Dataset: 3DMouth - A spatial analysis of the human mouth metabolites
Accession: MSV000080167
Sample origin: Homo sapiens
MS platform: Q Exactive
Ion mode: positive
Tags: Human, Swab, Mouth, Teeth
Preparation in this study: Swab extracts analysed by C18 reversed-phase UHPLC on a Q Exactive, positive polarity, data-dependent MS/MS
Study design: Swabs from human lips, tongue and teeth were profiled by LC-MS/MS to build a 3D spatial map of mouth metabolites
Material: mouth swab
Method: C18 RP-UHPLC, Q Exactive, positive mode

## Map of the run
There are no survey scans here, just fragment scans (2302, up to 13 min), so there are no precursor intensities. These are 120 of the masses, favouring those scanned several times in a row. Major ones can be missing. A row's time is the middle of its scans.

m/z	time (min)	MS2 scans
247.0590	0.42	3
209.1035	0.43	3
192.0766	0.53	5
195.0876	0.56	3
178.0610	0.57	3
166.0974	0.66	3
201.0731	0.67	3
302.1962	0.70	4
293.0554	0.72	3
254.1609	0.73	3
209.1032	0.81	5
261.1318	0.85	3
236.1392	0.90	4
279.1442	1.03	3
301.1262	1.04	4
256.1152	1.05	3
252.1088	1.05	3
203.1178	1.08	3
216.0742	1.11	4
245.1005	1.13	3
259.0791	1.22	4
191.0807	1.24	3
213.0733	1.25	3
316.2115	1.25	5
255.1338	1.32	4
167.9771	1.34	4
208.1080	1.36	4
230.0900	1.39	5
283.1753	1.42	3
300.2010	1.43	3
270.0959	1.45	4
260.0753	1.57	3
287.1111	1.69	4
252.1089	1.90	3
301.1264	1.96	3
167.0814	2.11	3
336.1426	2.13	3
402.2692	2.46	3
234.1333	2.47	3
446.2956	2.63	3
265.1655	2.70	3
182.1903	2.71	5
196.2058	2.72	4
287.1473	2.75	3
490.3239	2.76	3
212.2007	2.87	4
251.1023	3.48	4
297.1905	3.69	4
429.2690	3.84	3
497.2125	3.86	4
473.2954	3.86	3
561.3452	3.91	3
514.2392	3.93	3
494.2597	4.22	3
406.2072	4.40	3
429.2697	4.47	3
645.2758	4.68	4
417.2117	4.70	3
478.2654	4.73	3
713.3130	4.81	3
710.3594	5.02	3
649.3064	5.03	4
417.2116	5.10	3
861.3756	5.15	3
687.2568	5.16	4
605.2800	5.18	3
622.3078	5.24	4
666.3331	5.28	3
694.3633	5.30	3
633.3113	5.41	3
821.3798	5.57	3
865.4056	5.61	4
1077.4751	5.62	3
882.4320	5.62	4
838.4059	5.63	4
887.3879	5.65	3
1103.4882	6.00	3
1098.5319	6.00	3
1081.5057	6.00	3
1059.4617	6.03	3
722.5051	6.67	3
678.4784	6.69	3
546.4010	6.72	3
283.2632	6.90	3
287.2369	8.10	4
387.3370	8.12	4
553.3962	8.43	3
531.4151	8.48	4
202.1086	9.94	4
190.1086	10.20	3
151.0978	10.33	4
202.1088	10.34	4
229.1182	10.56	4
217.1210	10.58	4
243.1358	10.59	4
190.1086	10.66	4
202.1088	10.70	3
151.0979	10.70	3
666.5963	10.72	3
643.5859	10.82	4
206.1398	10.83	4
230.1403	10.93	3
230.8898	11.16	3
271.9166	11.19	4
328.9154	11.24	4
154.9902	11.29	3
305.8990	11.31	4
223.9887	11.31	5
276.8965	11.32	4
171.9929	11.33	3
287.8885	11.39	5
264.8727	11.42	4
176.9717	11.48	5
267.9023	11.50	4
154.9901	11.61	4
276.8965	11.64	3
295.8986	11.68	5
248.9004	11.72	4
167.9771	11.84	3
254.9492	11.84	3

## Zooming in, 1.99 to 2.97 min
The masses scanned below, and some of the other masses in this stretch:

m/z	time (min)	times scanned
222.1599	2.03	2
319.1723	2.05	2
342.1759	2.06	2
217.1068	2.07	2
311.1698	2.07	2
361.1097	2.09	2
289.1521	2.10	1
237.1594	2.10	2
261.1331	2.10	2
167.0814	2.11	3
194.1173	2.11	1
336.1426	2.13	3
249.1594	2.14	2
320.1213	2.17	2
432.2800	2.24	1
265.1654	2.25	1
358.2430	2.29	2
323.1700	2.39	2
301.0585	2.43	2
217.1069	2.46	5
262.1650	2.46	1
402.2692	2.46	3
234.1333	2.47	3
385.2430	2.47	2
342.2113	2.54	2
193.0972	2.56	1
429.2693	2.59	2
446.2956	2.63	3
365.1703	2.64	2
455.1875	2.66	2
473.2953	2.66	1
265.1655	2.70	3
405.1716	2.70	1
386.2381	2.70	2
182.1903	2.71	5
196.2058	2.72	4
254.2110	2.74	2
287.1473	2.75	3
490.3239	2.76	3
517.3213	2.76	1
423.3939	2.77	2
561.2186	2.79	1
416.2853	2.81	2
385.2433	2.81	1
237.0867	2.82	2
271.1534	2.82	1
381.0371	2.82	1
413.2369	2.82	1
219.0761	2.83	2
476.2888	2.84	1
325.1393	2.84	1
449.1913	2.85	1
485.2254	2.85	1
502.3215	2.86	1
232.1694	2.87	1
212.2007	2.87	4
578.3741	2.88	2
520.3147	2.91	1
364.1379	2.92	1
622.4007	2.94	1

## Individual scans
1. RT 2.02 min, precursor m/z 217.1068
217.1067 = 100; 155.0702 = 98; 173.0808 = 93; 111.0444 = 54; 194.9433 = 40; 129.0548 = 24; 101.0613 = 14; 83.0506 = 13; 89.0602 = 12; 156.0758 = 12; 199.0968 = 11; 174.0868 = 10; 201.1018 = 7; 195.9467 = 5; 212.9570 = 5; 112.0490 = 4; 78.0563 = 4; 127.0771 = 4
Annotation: The ion is C10H17O5+. Confidence 0.99.
Assigned peaks:
217.1067: C10H17O5+ (precursor)
199.0968: C10H15O4+ (loss of H2O)
173.0808: C8H13O4+ (loss of C2H4O)
129.0548: C6H9O3+ (loss of C4H8O2)
127.0771: C7H11O2+ (loss of C3H6O3)
111.0444: C6H7O2+
101.0613: C5H9O2+
89.0602: C4H9O2+
83.0506: C5H7O+

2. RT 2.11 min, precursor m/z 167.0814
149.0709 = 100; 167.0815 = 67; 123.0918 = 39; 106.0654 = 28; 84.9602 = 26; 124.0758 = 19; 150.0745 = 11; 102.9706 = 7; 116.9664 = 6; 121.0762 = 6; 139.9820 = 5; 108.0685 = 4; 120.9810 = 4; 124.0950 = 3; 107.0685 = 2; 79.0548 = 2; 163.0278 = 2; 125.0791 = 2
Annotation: Likely formula C8H10N2O2 ([M+H]+, ion C8H11N2O2+). Confidence 0.98.
Assigned peaks:
167.0815: C8H11N2O2+ (precursor)
149.0709: C8H9N2O+ (loss of H2O)
124.0758: C7H10NO+ (loss of HNCO)
123.0918: C7H11N2+ (loss of CO2)
121.0762: C7H9N2+ (loss of CH2O2)
106.0654: C7H8N+ (loss of CH3NO2)

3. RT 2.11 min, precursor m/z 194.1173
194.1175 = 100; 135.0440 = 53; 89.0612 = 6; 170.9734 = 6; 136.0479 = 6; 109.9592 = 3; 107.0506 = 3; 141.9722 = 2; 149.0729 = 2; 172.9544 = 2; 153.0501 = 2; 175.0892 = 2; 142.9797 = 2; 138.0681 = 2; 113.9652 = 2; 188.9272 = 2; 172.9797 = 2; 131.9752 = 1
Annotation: The ion is C11H16NO2+. Confidence 0.99.
Assigned peaks:
194.1175: C11H16NO2+ (precursor)
135.0440: C8H7O2+ (loss of C3H9N)
107.0506: C7H7O+ (loss of C4H9NO)

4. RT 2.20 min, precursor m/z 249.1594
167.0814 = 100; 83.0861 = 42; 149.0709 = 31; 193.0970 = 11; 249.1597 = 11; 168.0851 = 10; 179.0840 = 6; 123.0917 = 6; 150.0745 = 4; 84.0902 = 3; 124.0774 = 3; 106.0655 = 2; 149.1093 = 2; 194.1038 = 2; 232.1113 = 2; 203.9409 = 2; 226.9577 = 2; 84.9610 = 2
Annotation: Likely formula C14H20N2O2 ([M+H]+, ion C14H21N2O2+). Confidence 0.93. Class: Benzene and substituted derivatives.
Assigned peaks:
249.1597: C14H21N2O2+ (precursor)
193.0970: C10H13N2O2+ (loss of C4H8)
167.0814: C8H11N2O2+ (loss of C6H10)
149.0709: C8H9N2O+
123.0917: C7H11N2+
83.0861: C6H11+

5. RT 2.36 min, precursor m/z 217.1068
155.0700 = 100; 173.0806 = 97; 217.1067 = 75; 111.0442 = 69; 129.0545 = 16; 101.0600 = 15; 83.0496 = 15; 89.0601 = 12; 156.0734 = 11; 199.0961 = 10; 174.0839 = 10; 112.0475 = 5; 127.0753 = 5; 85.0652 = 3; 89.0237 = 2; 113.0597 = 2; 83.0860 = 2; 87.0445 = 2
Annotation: The ion is C10H17O5+. Confidence 0.99.
Assigned peaks:
217.1067: C10H17O5+ (precursor)
199.0961: C10H15O4+ (loss of H2O)
173.0806: C8H13O4+ (loss of C2H4O)
129.0545: C6H9O3+ (loss of C4H8O2)
127.0753: C7H11O2+ (loss of C3H6O3)
111.0442: C6H7O2+
101.0600: C5H9O2+
89.0601: C4H9O2+
83.0496: C5H7O+

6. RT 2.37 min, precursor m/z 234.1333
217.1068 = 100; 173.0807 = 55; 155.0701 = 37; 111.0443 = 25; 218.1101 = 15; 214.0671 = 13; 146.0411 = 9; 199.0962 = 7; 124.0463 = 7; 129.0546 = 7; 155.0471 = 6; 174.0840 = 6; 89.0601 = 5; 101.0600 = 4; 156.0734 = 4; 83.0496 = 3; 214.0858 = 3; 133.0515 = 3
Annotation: The ion is C10H20NO5+. Confidence 1.00.
Assigned peaks:
217.1068: C10H17O5+ (loss of NH3)
199.0962: C10H15O4+ (loss of H2O + NH3)
173.0807: C8H13O4+ (loss of C2H7NO)
129.0546: C6H9O3+
111.0443: C6H7O2+
101.0600: C5H9O2+
89.0601: C4H9O2+

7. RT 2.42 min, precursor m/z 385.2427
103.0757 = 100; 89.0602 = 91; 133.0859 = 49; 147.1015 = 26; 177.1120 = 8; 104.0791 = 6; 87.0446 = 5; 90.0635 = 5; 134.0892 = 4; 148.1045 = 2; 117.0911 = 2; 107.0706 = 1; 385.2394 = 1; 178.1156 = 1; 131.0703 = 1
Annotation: The ion is C17H37O9+. Confidence 1.00. Class: Organooxygen compounds.
Assigned peaks:
177.1120: C8H17O4+
147.1015: C7H15O3+
103.0757: C5H11O2+
89.0602: C4H9O2+
87.0446: C4H7O2+

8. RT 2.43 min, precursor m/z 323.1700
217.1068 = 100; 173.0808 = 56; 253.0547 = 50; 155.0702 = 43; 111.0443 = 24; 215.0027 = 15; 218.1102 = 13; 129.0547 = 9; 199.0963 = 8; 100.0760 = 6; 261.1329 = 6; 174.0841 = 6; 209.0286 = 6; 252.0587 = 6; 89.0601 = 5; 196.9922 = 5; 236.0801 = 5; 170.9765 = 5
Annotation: The ion is C14H27O8+. Confidence 1.00. Class: Fatty Acyls.
Assigned peaks:
261.1329: C12H21O6+ (loss of C2H6O2)
217.1068: C10H17O5+
209.0286: C6H9O8+
173.0808: C8H13O4+
129.0547: C6H9O3+
111.0443: C6H7O2+
89.0601: C4H9O2+

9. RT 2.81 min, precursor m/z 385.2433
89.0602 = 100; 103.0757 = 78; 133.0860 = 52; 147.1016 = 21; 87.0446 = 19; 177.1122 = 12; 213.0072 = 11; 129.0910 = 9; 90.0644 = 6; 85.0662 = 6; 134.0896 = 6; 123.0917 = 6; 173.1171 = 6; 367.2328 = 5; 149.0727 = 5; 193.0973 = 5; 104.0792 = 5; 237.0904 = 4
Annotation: [M+H]+ of C17H36O9; best candidate, uncertain: COCCOCCOCCOCCOCCOCCOCCOCCO. Confidence 0.51. Class: Organooxygen compounds.
Candidates for C17H36O9 [M+H]+, with the chance of each:
COCCOCCOCCOCCOCCOCCOCCOCCO 0.51
not listed 0.49
Assigned peaks:
367.2328: C17H35O8+ (loss of H2O)
177.1122: C8H17O4+
173.1171: C9H17O3+
147.1016: C7H15O3+
129.0910: C7H13O2+
103.0757: C5H11O2+
89.0602: C4H9O2+
87.0446: C4H7O2+
85.0662: C5H9O+

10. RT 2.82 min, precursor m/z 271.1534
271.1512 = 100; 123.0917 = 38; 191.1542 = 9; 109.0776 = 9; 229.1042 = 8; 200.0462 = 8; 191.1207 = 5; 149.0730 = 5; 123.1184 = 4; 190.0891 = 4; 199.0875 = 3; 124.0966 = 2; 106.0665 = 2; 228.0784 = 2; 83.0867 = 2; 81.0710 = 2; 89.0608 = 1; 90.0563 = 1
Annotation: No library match. No formula scored well. Low-mass fragments fit 123.1184 C9H15+, 109.0776 C6H9N2+.

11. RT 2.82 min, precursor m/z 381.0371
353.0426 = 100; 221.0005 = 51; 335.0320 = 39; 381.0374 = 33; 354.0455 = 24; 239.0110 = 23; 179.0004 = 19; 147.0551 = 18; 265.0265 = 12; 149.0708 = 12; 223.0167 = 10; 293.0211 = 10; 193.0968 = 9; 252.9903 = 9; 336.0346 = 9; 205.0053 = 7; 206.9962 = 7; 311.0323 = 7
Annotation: Reads as metal adduct ion. Confidence 0.66.

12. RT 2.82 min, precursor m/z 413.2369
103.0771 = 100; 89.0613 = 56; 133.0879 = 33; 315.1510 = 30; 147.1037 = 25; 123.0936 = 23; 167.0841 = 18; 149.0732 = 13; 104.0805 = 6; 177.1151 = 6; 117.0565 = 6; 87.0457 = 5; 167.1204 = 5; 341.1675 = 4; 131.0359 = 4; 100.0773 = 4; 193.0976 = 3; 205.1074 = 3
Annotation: Ion formula probably C18H37O10+. Confidence 0.65.
Assigned peaks:
117.0565: C5H9O3+
103.0771: C5H11O2+
89.0613: C4H9O2+
87.0457: C4H7O2+

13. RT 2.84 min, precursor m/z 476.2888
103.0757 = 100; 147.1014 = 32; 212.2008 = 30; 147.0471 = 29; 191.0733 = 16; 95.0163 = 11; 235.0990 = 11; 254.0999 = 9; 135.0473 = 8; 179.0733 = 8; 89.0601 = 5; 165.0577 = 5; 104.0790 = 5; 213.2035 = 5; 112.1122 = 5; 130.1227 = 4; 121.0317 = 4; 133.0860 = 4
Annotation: Ion formula probably C20H46NO9S+. Confidence 0.69.
Assigned peaks:
212.2008: C13H26NO+
191.0733: C8H15O3S+
179.0733: C7H15O3S+
165.0577: C6H13O3S+
147.1014: C7H15O3+
147.0471: C6H11O2S+
135.0473: C5H11O2S+
121.0317: C4H9O2S+
103.0757: C5H11O2+
95.0163: C2H7O2S+
89.0601: C4H9O2+

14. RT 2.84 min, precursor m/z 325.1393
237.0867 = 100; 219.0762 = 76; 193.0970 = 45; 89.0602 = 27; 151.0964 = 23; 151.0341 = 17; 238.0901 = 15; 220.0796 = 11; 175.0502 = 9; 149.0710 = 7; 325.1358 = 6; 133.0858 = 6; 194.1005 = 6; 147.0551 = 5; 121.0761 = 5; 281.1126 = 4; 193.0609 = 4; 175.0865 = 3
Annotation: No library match. Tentative formulas, best first: C15H21N2O6+ 0.30. Neutral losses: C5H8O4 to 193.0970. Low-mass fragments fit 89.0602 C4H9O2+. Commonly read as 89.0602 (polyethylene glycol unit), though other structures fit.

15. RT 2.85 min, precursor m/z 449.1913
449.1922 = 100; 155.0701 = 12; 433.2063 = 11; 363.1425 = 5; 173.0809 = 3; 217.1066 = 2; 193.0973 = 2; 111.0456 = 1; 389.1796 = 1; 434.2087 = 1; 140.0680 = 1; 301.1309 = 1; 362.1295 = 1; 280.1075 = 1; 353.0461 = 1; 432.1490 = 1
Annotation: Likely formula C20H30N2O8 ([M+Na]+, ion C20H30N2NaO8+). This ion alone may not settle the call. Confidence 0.81.
Assigned peaks:
449.1922: C20H30N2NaO8+ (precursor)
193.0973: C10H13N2O2+
173.0809: C8H13O4+
140.0680: C5H11NNaO2+
111.0456: C6H7O2+

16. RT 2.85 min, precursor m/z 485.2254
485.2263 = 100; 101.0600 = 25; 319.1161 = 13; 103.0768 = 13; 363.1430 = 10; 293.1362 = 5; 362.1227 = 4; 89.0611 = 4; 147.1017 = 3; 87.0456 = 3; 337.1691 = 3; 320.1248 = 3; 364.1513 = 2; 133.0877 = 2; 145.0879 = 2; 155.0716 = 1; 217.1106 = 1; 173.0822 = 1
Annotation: Likely formula C25H30N6O3 ([M+Na]+, ion C25H30N6NaO3+). This ion alone may not settle the call. Confidence 0.81.
Assigned peaks:
485.2263: C25H30N6NaO3+ (precursor)
320.1248: C18H19NNaO3+
319.1161: C16H16N4NaO2+
147.1017: C7H15O3+
103.0768: C5H11O2+
101.0600: C5H9O2+
87.0456: C4H7O2+

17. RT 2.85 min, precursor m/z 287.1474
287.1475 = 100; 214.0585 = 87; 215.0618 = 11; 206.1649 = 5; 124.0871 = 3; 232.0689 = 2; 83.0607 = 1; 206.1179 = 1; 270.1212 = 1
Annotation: Ion formula probably C13H20N4NaO2+. This ion alone may not settle the call. Confidence 0.71.
Assigned peaks:
287.1475: C13H20N4NaO2+ (precursor)
214.0585: C9H9N3NaO2+ (loss of C4H11N)
206.1649: C12H20N3+ (loss of CNNaO2)

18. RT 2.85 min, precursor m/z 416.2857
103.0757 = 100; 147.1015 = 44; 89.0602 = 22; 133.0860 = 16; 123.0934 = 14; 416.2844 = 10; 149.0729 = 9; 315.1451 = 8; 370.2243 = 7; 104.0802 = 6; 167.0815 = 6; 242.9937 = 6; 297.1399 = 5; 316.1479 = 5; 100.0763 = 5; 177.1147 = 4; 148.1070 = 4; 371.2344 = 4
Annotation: Tentatively COCCOCCOCCOCCOCCOCCOCCOCCOC or a related isomer (C18H38O9, [M+NH4]+). Confidence 0.51.
Candidates for C18H38O9 [M+NH4]+, with the chance of each:
COCCOCCOCCOCCOCCOCCOCCOCCOC 0.36
not listed 0.64
Assigned peaks:
416.2844: C18H42NO9+ (precursor)
147.1015: C7H15O3+
103.0757: C5H11O2+
89.0602: C4H9O2+

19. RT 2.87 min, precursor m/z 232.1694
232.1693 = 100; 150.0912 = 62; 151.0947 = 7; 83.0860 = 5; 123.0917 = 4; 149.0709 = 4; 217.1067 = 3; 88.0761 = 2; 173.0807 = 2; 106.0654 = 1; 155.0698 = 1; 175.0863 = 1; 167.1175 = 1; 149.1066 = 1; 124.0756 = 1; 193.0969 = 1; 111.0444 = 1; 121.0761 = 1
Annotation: Likely formula C15H21NO ([M+H]+, ion C15H22NO+). Confidence 0.81.
Assigned peaks:
232.1693: C15H22NO+ (precursor)
150.0912: C9H12NO+ (loss of C6H10)
83.0860: C6H11+

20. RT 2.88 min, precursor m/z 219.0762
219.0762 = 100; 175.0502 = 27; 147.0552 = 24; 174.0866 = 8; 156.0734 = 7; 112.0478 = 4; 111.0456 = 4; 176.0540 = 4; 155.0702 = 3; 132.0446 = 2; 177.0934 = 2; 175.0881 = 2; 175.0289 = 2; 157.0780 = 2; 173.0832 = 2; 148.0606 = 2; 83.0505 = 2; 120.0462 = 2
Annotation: Ion formula probably C11H11N2O3+. Confidence 0.81.
Assigned peaks:
219.0762: C11H11N2O3+ (precursor)
175.0502: C9H7N2O2+ (loss of C2H4O)
147.0552: C8H7N2O+ (loss of C3H4O2)
132.0446: C8H6NO+ (loss of C3H5NO2)
120.0462: C7H6NO+ (loss of C4H5NO2)
111.0456: C6H7O2+
83.0505: C5H7O+

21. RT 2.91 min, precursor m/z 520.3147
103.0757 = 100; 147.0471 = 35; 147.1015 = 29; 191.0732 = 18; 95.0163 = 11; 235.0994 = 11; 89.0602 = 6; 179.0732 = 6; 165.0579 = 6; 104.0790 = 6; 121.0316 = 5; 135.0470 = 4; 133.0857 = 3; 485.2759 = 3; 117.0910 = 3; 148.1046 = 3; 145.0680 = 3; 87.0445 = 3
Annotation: Ion formula probably C22H50NO10S+. Confidence 0.85.
Assigned peaks:
191.0732: C8H15O3S+
179.0732: C7H15O3S+
165.0579: C6H13O3S+
147.1015: C7H15O3+
147.0471: C6H11O2S+
121.0316: C4H9O2S+
103.0757: C5H11O2+
95.0163: C2H7O2S+
89.0602: C4H9O2+

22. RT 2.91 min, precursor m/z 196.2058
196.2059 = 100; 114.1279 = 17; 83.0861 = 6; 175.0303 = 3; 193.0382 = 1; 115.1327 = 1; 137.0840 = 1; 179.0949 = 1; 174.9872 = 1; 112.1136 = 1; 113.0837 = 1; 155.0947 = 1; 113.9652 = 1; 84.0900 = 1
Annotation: [M+H]+ of C13H25N; best candidate, uncertain: N,N-Dicyclohexylmethylamine, CN(C1CCCCC1)C1CCCCC1. Confidence 0.70.
Candidates for C13H25N [M+H]+, with the chance of each:
N,N-Dicyclohexylmethylamine, CN(C1CCCCC1)C1CCCCC1 0.70
N-hept-6-enylcyclohexanamine, C=CCCCCCNC1CCCCC1 0.08
not listed 0.22
Assigned peaks:
196.2059: C13H26N+ (precursor)
114.1279: C7H16N+ (loss of C6H10)
83.0861: C6H11+

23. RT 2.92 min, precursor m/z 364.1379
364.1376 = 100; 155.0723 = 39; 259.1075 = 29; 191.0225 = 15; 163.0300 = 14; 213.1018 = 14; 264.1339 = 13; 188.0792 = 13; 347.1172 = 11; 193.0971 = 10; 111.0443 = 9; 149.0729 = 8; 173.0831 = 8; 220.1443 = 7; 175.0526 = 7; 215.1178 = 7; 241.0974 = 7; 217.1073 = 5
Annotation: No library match. No formula scored well.

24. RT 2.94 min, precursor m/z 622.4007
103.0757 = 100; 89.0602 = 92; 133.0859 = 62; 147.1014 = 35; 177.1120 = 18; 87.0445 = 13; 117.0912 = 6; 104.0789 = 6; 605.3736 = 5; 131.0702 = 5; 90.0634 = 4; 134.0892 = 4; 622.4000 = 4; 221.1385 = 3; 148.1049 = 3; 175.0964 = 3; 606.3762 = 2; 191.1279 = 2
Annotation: [M+NH4]+ of C27H56O14; best candidate, uncertain: COCCOCCOCCOCCOCCOCCOCCOCCOCCOCCOCCOCCOCCO. Confidence 0.65. Class: Organooxygen compounds.
Candidates for C27H56O14 [M+NH4]+, with the chance of each:
COCCOCCOCCOCCOCCOCCOCCOCCOCCOCCOCCOCCOCCO 0.65
not listed 0.35
Assigned peaks:
622.4000: C27H60NO14+ (precursor)
605.3736: C27H57O14+ (loss of NH3)
177.1120: C8H17O4+
147.1014: C7H15O3+
131.0702: C6H11O3+
117.0912: C6H13O2+
103.0757: C5H11O2+
89.0602: C4H9O2+
87.0445: C4H7O2+

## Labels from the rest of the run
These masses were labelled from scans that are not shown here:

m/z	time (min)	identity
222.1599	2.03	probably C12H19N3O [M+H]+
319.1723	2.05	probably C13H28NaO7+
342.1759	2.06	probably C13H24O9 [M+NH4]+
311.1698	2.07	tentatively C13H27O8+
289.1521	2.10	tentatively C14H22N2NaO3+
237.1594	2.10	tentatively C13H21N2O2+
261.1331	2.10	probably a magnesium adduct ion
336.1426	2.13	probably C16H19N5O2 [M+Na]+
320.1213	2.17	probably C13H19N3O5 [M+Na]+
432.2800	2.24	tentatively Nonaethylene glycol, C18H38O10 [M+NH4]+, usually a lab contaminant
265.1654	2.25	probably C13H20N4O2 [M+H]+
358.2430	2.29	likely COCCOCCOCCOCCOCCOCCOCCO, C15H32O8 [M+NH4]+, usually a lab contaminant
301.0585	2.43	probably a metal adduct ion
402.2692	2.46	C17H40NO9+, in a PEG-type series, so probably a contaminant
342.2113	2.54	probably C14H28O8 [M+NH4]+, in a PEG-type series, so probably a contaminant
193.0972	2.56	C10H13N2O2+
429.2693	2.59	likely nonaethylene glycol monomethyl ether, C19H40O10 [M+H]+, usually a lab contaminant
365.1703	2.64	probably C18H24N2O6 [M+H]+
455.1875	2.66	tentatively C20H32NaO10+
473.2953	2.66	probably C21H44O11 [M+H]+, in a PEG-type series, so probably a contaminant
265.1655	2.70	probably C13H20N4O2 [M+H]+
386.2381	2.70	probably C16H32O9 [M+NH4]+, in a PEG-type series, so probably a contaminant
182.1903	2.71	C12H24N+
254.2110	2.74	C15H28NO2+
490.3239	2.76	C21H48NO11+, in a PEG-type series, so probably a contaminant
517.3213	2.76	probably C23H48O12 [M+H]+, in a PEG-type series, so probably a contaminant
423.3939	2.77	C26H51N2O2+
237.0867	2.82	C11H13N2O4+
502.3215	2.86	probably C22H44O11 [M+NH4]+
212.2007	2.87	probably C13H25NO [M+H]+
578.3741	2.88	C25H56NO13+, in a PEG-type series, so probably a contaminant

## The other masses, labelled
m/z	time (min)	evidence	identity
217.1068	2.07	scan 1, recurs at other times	C10H17O5+ (perhaps background, or a peak's tail)
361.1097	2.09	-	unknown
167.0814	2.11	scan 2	probably C8H10N2O2 [M+H]+
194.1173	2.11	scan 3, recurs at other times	C11H16NO2+ (perhaps background, or a peak's tail)
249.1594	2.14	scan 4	probably C14H20N2O2 [M+H]+
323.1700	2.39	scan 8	C14H27O8+
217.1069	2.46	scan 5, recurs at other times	C10H17O5+ (perhaps background, or a peak's tail)
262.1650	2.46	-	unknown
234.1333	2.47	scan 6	C10H20NO5+
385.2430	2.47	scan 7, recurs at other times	C17H37O9+ (perhaps background, or a peak's tail)
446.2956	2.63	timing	probably [M+NH4]+ of the molecule that gives 429.2693 (likely nonaethylene glycol monomethyl ether), usually a lab contaminant
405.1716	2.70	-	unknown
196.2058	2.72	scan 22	tentatively N,N-Dicyclohexylmethylamine, C13H25N [M+H]+, usually a lab contaminant
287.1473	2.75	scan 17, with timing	probably [M+Na]+ of the molecule that gives 265.1655 (C13H20N4O2)
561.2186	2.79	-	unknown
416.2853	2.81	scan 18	tentatively COCCOCCOCCOCCOCCOCCOCCOCCOC or an isomer, C18H38O9 [M+NH4]+, usually a lab contaminant
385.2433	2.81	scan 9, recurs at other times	tentatively COCCOCCOCCOCCOCCOCCOCCOCCO, C17H36O9 [M+H]+, usually a lab contaminant (perhaps background, or a peak's tail)
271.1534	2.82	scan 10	unknown
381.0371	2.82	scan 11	probably a metal adduct ion
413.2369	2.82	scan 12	tentatively C18H37O10+
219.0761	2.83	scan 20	tentatively C11H11N2O3+
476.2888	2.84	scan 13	tentatively C20H46NO9S+
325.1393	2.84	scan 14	unknown
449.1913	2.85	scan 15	probably C20H30N2O8 [M+Na]+
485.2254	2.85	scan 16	probably C25H30N6O3 [M+Na]+
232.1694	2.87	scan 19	probably C15H21NO [M+H]+
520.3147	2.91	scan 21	tentatively C22H50NO10S+
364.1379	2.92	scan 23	unknown
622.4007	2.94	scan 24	tentatively COCCOCCOCCOCCOCCOCCOCCOCCOCCOCCOCCOCCOCCO, C27H56O14 [M+NH4]+, usually a lab contaminant

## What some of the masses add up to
- At 2.59 min, 2 masses probably come from one molecule, likely nonaethylene glycol monomethyl ether (C19H40O10), usually a lab contaminant: 429.2693 [M+H]+ and 446.2956 [M+NH4]+.
- At 2.70 min, 2 masses probably come from one molecule, C13H20N4O2: 265.1655 [M+H]+ and 287.1473 [M+Na]+.